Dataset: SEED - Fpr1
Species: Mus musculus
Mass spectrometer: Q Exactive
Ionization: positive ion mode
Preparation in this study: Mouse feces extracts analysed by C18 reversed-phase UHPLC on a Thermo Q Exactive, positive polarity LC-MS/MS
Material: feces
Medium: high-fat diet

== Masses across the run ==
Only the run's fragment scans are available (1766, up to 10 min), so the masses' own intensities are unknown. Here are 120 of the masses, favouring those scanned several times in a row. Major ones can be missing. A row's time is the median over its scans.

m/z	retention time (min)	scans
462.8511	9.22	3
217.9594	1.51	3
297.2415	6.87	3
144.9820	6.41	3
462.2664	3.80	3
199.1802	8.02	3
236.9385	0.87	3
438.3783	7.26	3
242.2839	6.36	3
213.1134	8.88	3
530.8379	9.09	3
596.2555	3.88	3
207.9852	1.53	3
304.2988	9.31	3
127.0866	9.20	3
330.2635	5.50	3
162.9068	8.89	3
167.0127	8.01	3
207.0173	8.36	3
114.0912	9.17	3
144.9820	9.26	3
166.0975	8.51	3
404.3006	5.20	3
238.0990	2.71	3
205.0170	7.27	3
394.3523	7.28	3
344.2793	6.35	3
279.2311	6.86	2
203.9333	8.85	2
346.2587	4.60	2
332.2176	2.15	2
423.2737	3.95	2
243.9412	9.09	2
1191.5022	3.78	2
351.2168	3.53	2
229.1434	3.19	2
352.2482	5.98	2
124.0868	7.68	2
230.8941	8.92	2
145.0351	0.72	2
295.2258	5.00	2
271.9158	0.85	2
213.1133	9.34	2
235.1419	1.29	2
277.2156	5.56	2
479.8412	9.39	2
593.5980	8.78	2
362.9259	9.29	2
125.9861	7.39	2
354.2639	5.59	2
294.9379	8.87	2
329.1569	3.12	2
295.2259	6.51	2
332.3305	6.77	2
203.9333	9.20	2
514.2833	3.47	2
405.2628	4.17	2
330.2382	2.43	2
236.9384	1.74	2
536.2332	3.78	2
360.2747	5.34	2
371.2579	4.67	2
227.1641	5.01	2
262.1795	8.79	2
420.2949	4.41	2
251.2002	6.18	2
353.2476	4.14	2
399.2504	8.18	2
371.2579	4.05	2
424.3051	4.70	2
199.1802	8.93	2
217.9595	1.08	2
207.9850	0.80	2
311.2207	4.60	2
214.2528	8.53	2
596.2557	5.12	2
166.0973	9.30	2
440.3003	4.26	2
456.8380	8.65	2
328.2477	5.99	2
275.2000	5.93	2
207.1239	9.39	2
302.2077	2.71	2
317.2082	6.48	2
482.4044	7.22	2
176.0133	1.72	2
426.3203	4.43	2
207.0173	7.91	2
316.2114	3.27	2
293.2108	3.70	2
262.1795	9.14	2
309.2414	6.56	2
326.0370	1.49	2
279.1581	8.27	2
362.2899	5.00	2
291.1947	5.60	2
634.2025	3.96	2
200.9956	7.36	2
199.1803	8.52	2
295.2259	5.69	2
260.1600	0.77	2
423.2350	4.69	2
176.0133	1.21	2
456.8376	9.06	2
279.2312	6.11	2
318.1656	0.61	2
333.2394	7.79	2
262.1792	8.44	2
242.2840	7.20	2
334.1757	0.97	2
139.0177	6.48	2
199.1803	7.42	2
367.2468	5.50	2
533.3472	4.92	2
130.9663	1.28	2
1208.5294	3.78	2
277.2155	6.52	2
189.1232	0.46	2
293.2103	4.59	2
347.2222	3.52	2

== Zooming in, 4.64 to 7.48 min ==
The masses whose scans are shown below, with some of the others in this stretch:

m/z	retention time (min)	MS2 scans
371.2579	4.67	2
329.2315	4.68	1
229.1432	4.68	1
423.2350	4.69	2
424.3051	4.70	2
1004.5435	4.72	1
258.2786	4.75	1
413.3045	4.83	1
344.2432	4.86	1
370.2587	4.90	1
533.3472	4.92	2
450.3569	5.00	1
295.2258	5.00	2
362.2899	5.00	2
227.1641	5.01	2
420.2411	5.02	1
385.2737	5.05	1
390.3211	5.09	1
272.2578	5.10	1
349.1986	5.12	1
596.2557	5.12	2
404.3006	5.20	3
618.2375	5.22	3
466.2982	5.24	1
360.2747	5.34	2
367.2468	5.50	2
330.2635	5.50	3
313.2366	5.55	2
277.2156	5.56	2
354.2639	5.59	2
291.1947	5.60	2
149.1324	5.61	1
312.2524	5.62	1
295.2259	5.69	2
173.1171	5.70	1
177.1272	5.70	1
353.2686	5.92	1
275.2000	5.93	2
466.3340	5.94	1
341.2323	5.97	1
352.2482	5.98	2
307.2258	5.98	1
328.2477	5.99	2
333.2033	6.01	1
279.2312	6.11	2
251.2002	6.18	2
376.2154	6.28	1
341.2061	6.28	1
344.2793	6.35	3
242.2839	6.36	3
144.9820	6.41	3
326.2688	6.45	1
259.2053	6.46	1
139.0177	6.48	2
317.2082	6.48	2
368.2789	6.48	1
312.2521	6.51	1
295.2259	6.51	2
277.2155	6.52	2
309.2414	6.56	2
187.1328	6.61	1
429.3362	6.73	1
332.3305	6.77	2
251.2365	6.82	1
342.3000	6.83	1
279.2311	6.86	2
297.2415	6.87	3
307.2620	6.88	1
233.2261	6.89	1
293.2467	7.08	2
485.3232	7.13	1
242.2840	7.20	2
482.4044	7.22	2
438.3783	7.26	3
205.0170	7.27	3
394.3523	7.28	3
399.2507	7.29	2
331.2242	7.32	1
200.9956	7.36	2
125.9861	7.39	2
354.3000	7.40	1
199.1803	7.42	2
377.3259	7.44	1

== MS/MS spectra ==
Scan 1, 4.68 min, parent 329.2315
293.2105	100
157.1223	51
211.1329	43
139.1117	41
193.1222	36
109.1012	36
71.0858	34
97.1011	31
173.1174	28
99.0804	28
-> C18H33O5+; most likely C18H32O5 as [M+H]+. No structure assigned.
Annotated peaks: 71.0858 = C5H11+; 97.1011 = C7H13+; 99.0804 = C6H11O+; 109.1012 = C8H13+; 139.1117 = C9H15O+; 157.1223 = C9H17O2+; 173.1174 = C9H17O3+; 211.1329 = C12H19O3+; 293.2105 = C18H29O3+ (2 H2O lost)

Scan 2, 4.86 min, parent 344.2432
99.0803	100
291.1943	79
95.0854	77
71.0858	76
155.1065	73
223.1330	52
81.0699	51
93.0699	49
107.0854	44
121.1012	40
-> Best ion formula, uncertain: C18H34NO5+.
Annotated peaks: 71.0858 = C5H11+; 81.0699 = C6H9+; 93.0699 = C7H9+; 95.0854 = C7H11+; 99.0803 = C6H11O+; 107.0854 = C8H11+; 121.1012 = C9H13+; 155.1065 = C9H15O2+; 291.1943 = C18H27O3+ (2 H2O + NH3 lost)

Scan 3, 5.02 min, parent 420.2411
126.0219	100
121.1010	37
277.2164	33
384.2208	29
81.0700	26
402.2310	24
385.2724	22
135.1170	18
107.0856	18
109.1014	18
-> C20H38NO6S+; most likely C20H37NO6S as [M+H]+. No structure assigned.
Annotated peaks: 81.0700 = C6H9+; 107.0856 = C8H11+; 109.1014 = C8H13+; 121.1010 = C9H13+; 126.0219 = C2H8NO3S+; 135.1170 = C10H15+; 277.2164 = C18H29O2+; 384.2208 = C20H34NO4S+ (2 H2O lost); 402.2310 = C20H36NO5S+ (H2O lost)

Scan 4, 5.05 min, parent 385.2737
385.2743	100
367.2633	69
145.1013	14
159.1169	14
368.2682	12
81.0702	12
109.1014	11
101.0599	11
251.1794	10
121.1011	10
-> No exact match. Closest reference: Muricholic acid, CC(CCC(=O)O)C1CCC2C3C(O)C(O)C4CC(O)CCC4(C)C3CCC12C ([M+H-2H2O]+ 373.2737), shifted by +12.0000 (+C). Ion formula C25H37O3+. Treat the relationship as a lead only.
Annotated peaks: 81.0702 = C6H9+; 101.0599 = C5H9O2+; 109.1014 = C8H13+; 121.1011 = C9H13+; 145.1013 = C11H13+; 159.1169 = C12H15+; 367.2633 = C25H35O2+ (H2O lost); 385.2743 = precursor

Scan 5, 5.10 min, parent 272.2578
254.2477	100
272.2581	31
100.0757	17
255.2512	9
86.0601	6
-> C16H34NO2+; most likely C16H33NO2 as [M+H]+. No structure assigned.
Ranked candidates for C16H33NO2 [M+H]+: CCCCCCCCCCCCN1CCOC(O)C1 (in silico) 0.11; something else 0.89
Annotated peaks: 86.0601 = C4H8NO+; 100.0757 = C5H10NO+; 254.2477 = C16H32NO+ (H2O lost); 272.2581 = precursor

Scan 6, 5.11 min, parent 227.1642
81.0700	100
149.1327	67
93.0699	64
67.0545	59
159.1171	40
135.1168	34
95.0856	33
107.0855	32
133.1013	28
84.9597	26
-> C13H23O3+; most likely C13H22O3 as [M+H]+. No structure assigned. Class: Fatty Acyls.
Annotated peaks: 67.0545 = C5H7+; 81.0700 = C6H9+; 93.0699 = C7H9+; 95.0856 = C7H11+; 107.0855 = C8H11+; 133.1013 = C10H13+; 135.1168 = C10H15+ (C3H8O3 lost); 149.1327 = C11H17+ (C2H6O3 lost); 159.1171 = C12H15+

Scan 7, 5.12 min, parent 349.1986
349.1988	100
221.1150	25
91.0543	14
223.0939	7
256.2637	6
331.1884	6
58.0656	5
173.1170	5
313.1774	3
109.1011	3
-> C18H30NaO5+; most likely C18H30O5 as [M+Na]+. No structure assigned.
Annotated peaks: 91.0543 = C7H7+; 109.1011 = C8H13+; 173.1170 = C9H17O3+; 221.1150 = C11H18NaO3+; 223.0939 = C10H16NaO4+; 331.1884 = C18H28NaO4+ (H2O lost); 349.1988 = precursor

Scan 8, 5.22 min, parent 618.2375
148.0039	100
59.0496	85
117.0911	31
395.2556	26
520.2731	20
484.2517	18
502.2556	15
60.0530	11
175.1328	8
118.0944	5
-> C26H45NNaO10S2+; most likely C26H45NO10S2 as [M+Na]+. No structure assigned. Class: Steroids and steroid derivatives.
Annotated peaks: 59.0496 = C3H7O+; 117.0911 = C6H13O2+; 175.1328 = C9H19O3+

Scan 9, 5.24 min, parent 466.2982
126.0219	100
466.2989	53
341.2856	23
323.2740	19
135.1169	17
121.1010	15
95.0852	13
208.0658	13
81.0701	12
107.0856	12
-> [M+H-H2O]+, C26H45NO5S, CC(CCC(=O)NCCS(=O)(=O)O)C1CCC2C3CCC4CC(O)CCC4(C)C3CCC12C, Taurolithocholic acid [level 2].
Annotated peaks: 81.0701 = C6H9+; 95.0852 = C7H11+; 107.0856 = C8H11+; 121.1010 = C9H13+; 126.0219 = C2H8NO3S+; 135.1169 = C10H15+; 323.2740 = C24H35+; 466.2989 = precursor

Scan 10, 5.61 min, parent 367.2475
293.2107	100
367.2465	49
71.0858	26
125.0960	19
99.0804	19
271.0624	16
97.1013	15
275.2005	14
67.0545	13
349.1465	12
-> The ion is C21H35O5+.
Annotated peaks: 67.0545 = C5H7+; 71.0858 = C5H11+; 97.1013 = C7H13+; 99.0804 = C6H11O+; 125.0960 = C8H13O+; 275.2005 = C18H27O2+ (C3H8O3 lost); 293.2107 = C18H29O3+ (C3H6O2 lost); 367.2465 = precursor

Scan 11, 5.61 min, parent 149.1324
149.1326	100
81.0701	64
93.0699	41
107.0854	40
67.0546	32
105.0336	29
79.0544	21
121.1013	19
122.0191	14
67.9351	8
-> The ion is C11H17+.
Annotated peaks: 67.0546 = C5H7+ (C6H10 lost); 79.0544 = C6H7+ (C5H10 lost); 81.0701 = C6H9+ (C5H8 lost); 93.0699 = C7H9+ (C4H8 lost); 107.0854 = C8H11+ (C3H6 lost); 121.1013 = C9H13+ (C2H4 lost); 149.1326 = precursor

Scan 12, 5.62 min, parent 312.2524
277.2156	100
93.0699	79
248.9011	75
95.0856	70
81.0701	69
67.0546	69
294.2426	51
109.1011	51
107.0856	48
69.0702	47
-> The ion is C18H34NO3+.
Annotated peaks: 67.0546 = C5H7+; 69.0702 = C5H9+; 81.0701 = C6H9+; 93.0699 = C7H9+; 95.0856 = C7H11+; 107.0856 = C8H11+; 109.1011 = C8H13+; 277.2156 = C18H29O2+ (H2O + NH3 lost); 294.2426 = C18H32NO2+ (H2O lost)

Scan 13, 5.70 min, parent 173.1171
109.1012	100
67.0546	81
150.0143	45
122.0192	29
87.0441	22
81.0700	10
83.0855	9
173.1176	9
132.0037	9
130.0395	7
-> The ion is C9H17O3+.
Annotated peaks: 67.0546 = C5H7+; 81.0700 = C6H9+ (C3H8O3 lost); 83.0855 = C6H11+ (C3H6O3 lost); 87.0441 = C4H7O2+ (C5H10O lost); 109.1012 = C8H13+ (CH2O2 + H2O lost); 173.1176 = precursor

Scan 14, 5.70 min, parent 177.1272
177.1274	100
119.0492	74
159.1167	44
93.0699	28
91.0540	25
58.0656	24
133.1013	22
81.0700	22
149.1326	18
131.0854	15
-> The ion is C12H17O+.
Annotated peaks: 81.0700 = C6H9+ (C6H8O lost); 91.0540 = C7H7+ (C5H10O lost); 93.0699 = C7H9+ (C5H8O lost); 119.0492 = C8H7O+ (C4H10 lost); 131.0854 = C10H11+ (C2H6O lost); 133.1013 = C10H13+ (C2H4O lost); 149.1326 = C11H17+ (CO lost); 159.1167 = C12H15+ (H2O lost); 177.1274 = precursor

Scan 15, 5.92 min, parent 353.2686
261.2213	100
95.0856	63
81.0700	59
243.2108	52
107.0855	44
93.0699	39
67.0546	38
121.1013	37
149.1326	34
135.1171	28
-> Tentatively the lipid MG 18:3 (C21H36O4, [M+H]+).
Annotated peaks: 67.0546 = C5H7+; 81.0700 = C6H9+; 93.0699 = C7H9+; 95.0856 = C7H11+; 107.0855 = C8H11+; 121.1013 = C9H13+; 135.1171 = C10H15+; 149.1326 = C11H17+; 243.2108 = C18H27+; 261.2213 = C18H29O+ (C3H8O3 lost)

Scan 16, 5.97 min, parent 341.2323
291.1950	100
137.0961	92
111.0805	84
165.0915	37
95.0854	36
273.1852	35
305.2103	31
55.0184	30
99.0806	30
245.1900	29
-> The ion is C19H33O5+.
Annotated peaks: 55.0184 = C3H3O+; 95.0854 = C7H11+; 99.0806 = C6H11O+; 111.0805 = C7H11O+; 137.0961 = C9H13O+; 165.0915 = C10H13O2+; 245.1900 = C17H25O+; 273.1852 = C18H25O2+; 291.1950 = C18H27O3+; 305.2103 = C19H29O3+ (2 H2O lost)

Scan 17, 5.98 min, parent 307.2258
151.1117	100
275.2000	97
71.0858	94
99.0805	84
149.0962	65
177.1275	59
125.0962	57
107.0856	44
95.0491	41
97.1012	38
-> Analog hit: FA 18:3;O2 | [M+H-H2O]+ | delta +14.0157 | +CH2. That gives C19H31O3+. The link is tentative.
Annotated peaks: 71.0858 = C5H11+; 95.0491 = C6H7O+; 97.1012 = C7H13+; 99.0805 = C6H11O+; 107.0856 = C8H11+; 125.0962 = C8H13O+; 149.0962 = C10H13O+; 151.1117 = C10H15O+; 177.1275 = C12H17O+; 275.2000 = C18H27O2+ (CH4O lost)

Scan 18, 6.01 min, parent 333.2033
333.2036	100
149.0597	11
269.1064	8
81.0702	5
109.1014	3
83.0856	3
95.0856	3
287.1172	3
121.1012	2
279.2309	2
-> The ion is C18H30NaO4+. Another ion of the same compound would help confirm this.
Annotated peaks: 81.0702 = C6H9+; 83.0856 = C6H11+; 95.0856 = C7H11+; 109.1014 = C8H13+; 121.1012 = C9H13+; 149.0597 = C9H9O2+; 333.2036 = precursor

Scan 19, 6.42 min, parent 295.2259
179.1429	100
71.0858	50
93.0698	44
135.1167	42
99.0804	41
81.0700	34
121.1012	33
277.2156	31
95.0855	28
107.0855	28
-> [M+H]+ of FA 18:3;O, C18H30O3; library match, given at the level the spectrum supports. (fatty acid).
Annotated peaks: 71.0858 = C5H11+; 81.0700 = C6H9+; 93.0698 = C7H9+; 95.0855 = C7H11+; 99.0804 = C6H11O+; 107.0855 = C8H11+; 121.1012 = C9H13+; 135.1167 = C10H15+; 179.1429 = C12H19O+; 277.2156 = C18H29O2+ (H2O lost)

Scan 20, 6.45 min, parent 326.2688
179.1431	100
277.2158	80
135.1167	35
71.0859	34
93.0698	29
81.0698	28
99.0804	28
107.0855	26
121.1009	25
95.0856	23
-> The ion is C19H36NO3+.
Annotated peaks: 71.0859 = C5H11+; 81.0698 = C6H9+; 93.0698 = C7H9+; 95.0856 = C7H11+; 99.0804 = C6H11O+; 107.0855 = C8H11+; 121.1009 = C9H13+; 135.1167 = C10H15+; 179.1431 = C12H19O+; 277.2158 = C18H29O2+

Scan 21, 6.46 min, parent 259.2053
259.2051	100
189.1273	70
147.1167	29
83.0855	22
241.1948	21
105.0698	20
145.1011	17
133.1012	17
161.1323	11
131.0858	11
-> Appears at about the same time as scan 19, and together they fit one molecule, C18H30O3, as [M+H]+ there and [M+H-2H2O]+ here. So this ion is probably C18H27O+.
Annotated peaks: 83.0855 = C6H11+; 105.0698 = C8H9+; 131.0858 = C10H11+; 133.1012 = C10H13+; 145.1011 = C11H13+; 147.1167 = C11H15+; 161.1323 = C12H17+ (C6H10O lost); 189.1273 = C13H17O+ (C5H10 lost); 241.1948 = C18H25+ (H2O lost); 259.2051 = precursor

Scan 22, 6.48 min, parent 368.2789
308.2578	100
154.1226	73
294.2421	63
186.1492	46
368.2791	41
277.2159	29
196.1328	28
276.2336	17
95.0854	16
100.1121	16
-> The ion is C21H38NO4+.
Annotated peaks: 95.0854 = C7H11+; 100.1121 = C6H14N+; 154.1226 = C9H16NO+; 186.1492 = C10H20NO2+; 196.1328 = C11H18NO2+; 277.2159 = C18H29O2+ (C3H9NO2 lost); 294.2421 = C18H32NO2+ (C3H6O2 lost); 308.2578 = C19H34NO2+ (C2H4O2 lost); 368.2791 = precursor

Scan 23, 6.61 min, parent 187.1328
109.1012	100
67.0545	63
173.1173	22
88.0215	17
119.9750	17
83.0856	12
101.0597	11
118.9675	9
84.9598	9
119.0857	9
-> C10H19O3+; most likely C10H18O3 as [M+H]+. No structure assigned.
Ranked candidates for C10H18O3 [M+H]+: Methyl 9-oxononanoate, COC(=O)CCCCCCCC=O 0.06; methyl 2-formyloctanoate, CCCCCCC(C=O)C(=O)OC 0.04; something else 0.90
Annotated peaks: 67.0545 = C5H7+; 83.0856 = C6H11+; 101.0597 = C5H9O2+ (C5H10O lost); 109.1012 = C8H13+ (C2H6O3 lost); 119.0857 = C9H11+; 173.1173 = C9H17O3+ (CH2 lost)

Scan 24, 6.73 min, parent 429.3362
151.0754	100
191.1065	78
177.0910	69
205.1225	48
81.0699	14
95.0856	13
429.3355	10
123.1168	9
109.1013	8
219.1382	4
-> The ion is C28H45O3+. Class: Prenol lipids.
Annotated peaks: 81.0699 = C6H9+; 95.0856 = C7H11+; 109.1013 = C8H13+; 123.1168 = C9H15+; 151.0754 = C9H11O2+; 177.0910 = C11H13O2+; 191.1065 = C12H15O2+; 205.1225 = C13H17O2+; 219.1382 = C14H19O2+; 429.3355 = precursor

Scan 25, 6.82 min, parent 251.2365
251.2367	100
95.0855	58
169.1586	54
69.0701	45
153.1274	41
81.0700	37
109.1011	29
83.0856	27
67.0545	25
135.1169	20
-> C17H31O+; most likely C17H30O as [M+H]+. No structure assigned. Class: Organooxygen compounds.
Ranked candidates for C17H30O [M+H]+: CCCCCCCCC(=O)C=CC1CCCCC1 (in silico) 0.11; something else 0.89
Annotated peaks: 67.0545 = C5H7+; 69.0701 = C5H9+; 81.0700 = C6H9+; 83.0856 = C6H11+; 95.0855 = C7H11+; 109.1011 = C8H13+; 135.1169 = C10H15+; 153.1274 = C10H17O+ (C7H14 lost); 169.1586 = C11H21O+ (C6H10 lost); 251.2367 = precursor

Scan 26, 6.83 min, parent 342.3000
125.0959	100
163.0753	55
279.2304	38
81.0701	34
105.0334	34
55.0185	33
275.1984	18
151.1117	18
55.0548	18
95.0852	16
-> The ion is C20H40NO3+.
Annotated peaks: 55.0185 = C3H3O+; 55.0548 = C4H7+; 81.0701 = C6H9+; 95.0852 = C7H11+; 105.0334 = C7H5O+; 125.0959 = C8H13O+; 151.1117 = C10H15O+

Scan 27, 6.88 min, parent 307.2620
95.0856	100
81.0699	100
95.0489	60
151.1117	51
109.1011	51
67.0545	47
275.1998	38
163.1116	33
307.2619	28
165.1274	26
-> The ion is C20H35O2+.
Annotated peaks: 67.0545 = C5H7+; 81.0699 = C6H9+; 95.0489 = C6H7O+; 95.0856 = C7H11+; 109.1011 = C8H13+; 151.1117 = C10H15O+; 163.1116 = C11H15O+; 165.1274 = C11H17O+; 307.2619 = precursor

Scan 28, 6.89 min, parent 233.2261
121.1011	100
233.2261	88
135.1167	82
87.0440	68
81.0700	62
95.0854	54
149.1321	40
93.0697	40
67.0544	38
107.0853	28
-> Appears at about the same time as scan 25, and together they fit one molecule, C17H30O, as [M+H]+ there and [M+H-H2O]+ here. The ion is then C17H29+.
Ranked candidates for C17H30O [M+H-H2O]+: heptadeca-7,9,12-trien-6-ol, CCCCC=CCC=CC=CC(O)CCCCC 0.11; C=CCCCCCC(O)C=CC=CCCCCC (in silico) 0.04; something else 0.85
Annotated peaks: 67.0544 = C5H7+; 81.0700 = C6H9+; 93.0697 = C7H9+; 95.0854 = C7H11+; 107.0853 = C8H11+; 121.1011 = C9H13+; 135.1167 = C10H15+ (C7H14 lost); 149.1321 = C11H17+ (C6H12 lost); 233.2261 = precursor

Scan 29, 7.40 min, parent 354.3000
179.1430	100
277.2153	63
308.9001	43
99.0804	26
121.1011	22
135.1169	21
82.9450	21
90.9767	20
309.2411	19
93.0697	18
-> The ion is C21H40NO3+.
Annotated peaks: 93.0697 = C7H9+; 99.0804 = C6H11O+; 121.1011 = C9H13+; 135.1169 = C10H15+; 179.1430 = C12H19O+; 277.2153 = C18H29O2+; 309.2411 = C19H33O3+ (C2H7N lost)

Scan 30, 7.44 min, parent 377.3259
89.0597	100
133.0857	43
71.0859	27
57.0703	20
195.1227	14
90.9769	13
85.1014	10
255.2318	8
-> The ion is C21H45O5+. Class: Organooxygen compounds.
Annotated peaks: 57.0703 = C4H9+; 71.0859 = C5H11+; 85.1014 = C6H13+; 195.1227 = C8H19O5+

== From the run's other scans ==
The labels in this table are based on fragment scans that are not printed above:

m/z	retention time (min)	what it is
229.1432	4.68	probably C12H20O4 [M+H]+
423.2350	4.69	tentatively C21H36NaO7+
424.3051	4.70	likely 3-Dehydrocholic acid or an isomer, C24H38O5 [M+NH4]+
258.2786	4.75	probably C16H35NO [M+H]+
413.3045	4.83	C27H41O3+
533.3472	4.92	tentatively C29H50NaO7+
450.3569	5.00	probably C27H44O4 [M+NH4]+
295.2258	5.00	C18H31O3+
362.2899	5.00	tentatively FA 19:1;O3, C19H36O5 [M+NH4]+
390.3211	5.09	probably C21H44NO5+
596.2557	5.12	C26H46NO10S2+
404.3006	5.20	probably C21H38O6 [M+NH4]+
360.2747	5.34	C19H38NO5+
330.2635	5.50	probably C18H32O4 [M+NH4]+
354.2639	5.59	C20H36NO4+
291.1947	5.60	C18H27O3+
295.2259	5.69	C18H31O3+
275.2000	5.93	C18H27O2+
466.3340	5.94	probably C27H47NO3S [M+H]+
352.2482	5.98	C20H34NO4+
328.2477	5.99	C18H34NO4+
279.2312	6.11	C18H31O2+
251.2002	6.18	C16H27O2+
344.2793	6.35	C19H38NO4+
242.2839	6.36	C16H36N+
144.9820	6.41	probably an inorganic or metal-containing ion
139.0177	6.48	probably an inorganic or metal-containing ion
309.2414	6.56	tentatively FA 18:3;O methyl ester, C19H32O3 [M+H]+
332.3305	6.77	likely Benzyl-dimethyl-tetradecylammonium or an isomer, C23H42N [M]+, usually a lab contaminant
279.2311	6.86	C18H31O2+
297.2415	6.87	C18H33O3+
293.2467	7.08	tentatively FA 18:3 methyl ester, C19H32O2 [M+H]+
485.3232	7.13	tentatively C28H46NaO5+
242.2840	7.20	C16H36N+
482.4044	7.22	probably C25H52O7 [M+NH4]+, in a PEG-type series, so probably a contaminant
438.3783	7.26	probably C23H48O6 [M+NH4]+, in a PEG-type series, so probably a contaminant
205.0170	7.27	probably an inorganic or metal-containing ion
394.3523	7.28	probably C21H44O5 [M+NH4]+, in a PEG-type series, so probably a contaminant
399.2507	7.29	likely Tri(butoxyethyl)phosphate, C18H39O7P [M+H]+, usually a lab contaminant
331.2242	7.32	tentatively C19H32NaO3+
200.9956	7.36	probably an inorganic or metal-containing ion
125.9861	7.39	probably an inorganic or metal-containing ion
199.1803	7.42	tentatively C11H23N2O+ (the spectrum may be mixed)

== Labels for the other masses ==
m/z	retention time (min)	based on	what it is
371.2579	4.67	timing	probably [M+H-2H2O]+ of the molecule that gives 424.3051 (likely 3-Dehydrocholic acid or an isomer)
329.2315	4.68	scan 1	probably C18H32O5 [M+H]+
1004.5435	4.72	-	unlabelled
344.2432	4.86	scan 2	tentatively C18H34NO5+
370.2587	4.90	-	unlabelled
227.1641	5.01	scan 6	probably C13H22O3 [M+H]+
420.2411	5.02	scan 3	probably C20H37NO6S [M+H]+
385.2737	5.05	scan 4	C25H37O3+
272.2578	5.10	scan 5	probably C16H33NO2 [M+H]+
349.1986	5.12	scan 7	probably C18H30O5 [M+Na]+
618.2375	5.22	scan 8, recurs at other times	probably C26H45NO10S2 [M+Na]+ (perhaps background, or a peak's tail)
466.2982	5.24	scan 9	putatively Taurolithocholic acid, C26H45NO5S [M+H-H2O]+
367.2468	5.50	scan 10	C21H35O5+
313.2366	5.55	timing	probably [M+H]+ of the molecule that gives 330.2635 (C18H32O4)
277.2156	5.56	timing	probably [M+H-2H2O]+ of the molecule that gives 330.2635 (C18H32O4)
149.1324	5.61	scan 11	C11H17+
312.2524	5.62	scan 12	C18H34NO3+
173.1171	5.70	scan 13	C9H17O3+
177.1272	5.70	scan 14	C12H17O+
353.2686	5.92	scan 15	tentatively MG 18:3, C21H36O4 [M+H]+
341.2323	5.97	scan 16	C19H33O5+
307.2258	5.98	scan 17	C19H31O3+
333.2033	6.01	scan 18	probably C18H30NaO4+
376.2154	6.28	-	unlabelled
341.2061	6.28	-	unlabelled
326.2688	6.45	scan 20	C19H36NO3+
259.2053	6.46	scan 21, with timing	probably [M+H-2H2O]+ of the molecule that gives 295.2259 (putatively FA 18:3;O)
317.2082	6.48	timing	probably [M+Na]+ of the molecule that gives 295.2259 (putatively FA 18:3;O)
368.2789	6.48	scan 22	C21H38NO4+
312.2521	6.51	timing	probably [M+NH4]+ of the molecule that gives 295.2259 (putatively FA 18:3;O)
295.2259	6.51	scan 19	putatively FA 18:3;O, C18H30O3 [M+H]+
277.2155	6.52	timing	probably [M+H-H2O]+ of the molecule that gives 295.2259 (putatively FA 18:3;O)
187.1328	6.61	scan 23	probably C10H18O3 [M+H]+
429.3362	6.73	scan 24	C28H45O3+
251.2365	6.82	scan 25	probably C17H30O [M+H]+
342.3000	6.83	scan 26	C20H40NO3+
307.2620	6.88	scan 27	C20H35O2+
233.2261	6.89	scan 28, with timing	probably [M+H-H2O]+ of the molecule that gives 251.2365 (C17H30O)
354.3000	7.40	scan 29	C21H40NO3+
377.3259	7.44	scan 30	C21H45O5+

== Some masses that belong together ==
- At 4.70 min, 2 masses probably come from one molecule, likely 3-Dehydrocholic acid or an isomer (C24H38O5): 424.3051 [M+NH4]+ and 371.2579 [M+H-2H2O]+.
- At 5.50 min, 3 masses probably come from one molecule, C18H32O4: 330.2635 [M+NH4]+, 313.2366 [M+H]+ and 277.2156 [M+H-2H2O]+.
- At 6.51 min, 5 masses probably come from one molecule, putatively FA 18:3;O (C18H30O3): 295.2259 [M+H]+, 317.2082 [M+Na]+, 312.2521 [M+NH4]+, 277.2155 [M+H-H2O]+ and 259.2053 [M+H-2H2O]+.
- At 6.82 min, 2 masses probably come from one molecule, C17H30O: 251.2365 [M+H]+ and 233.2261 [M+H-H2O]+.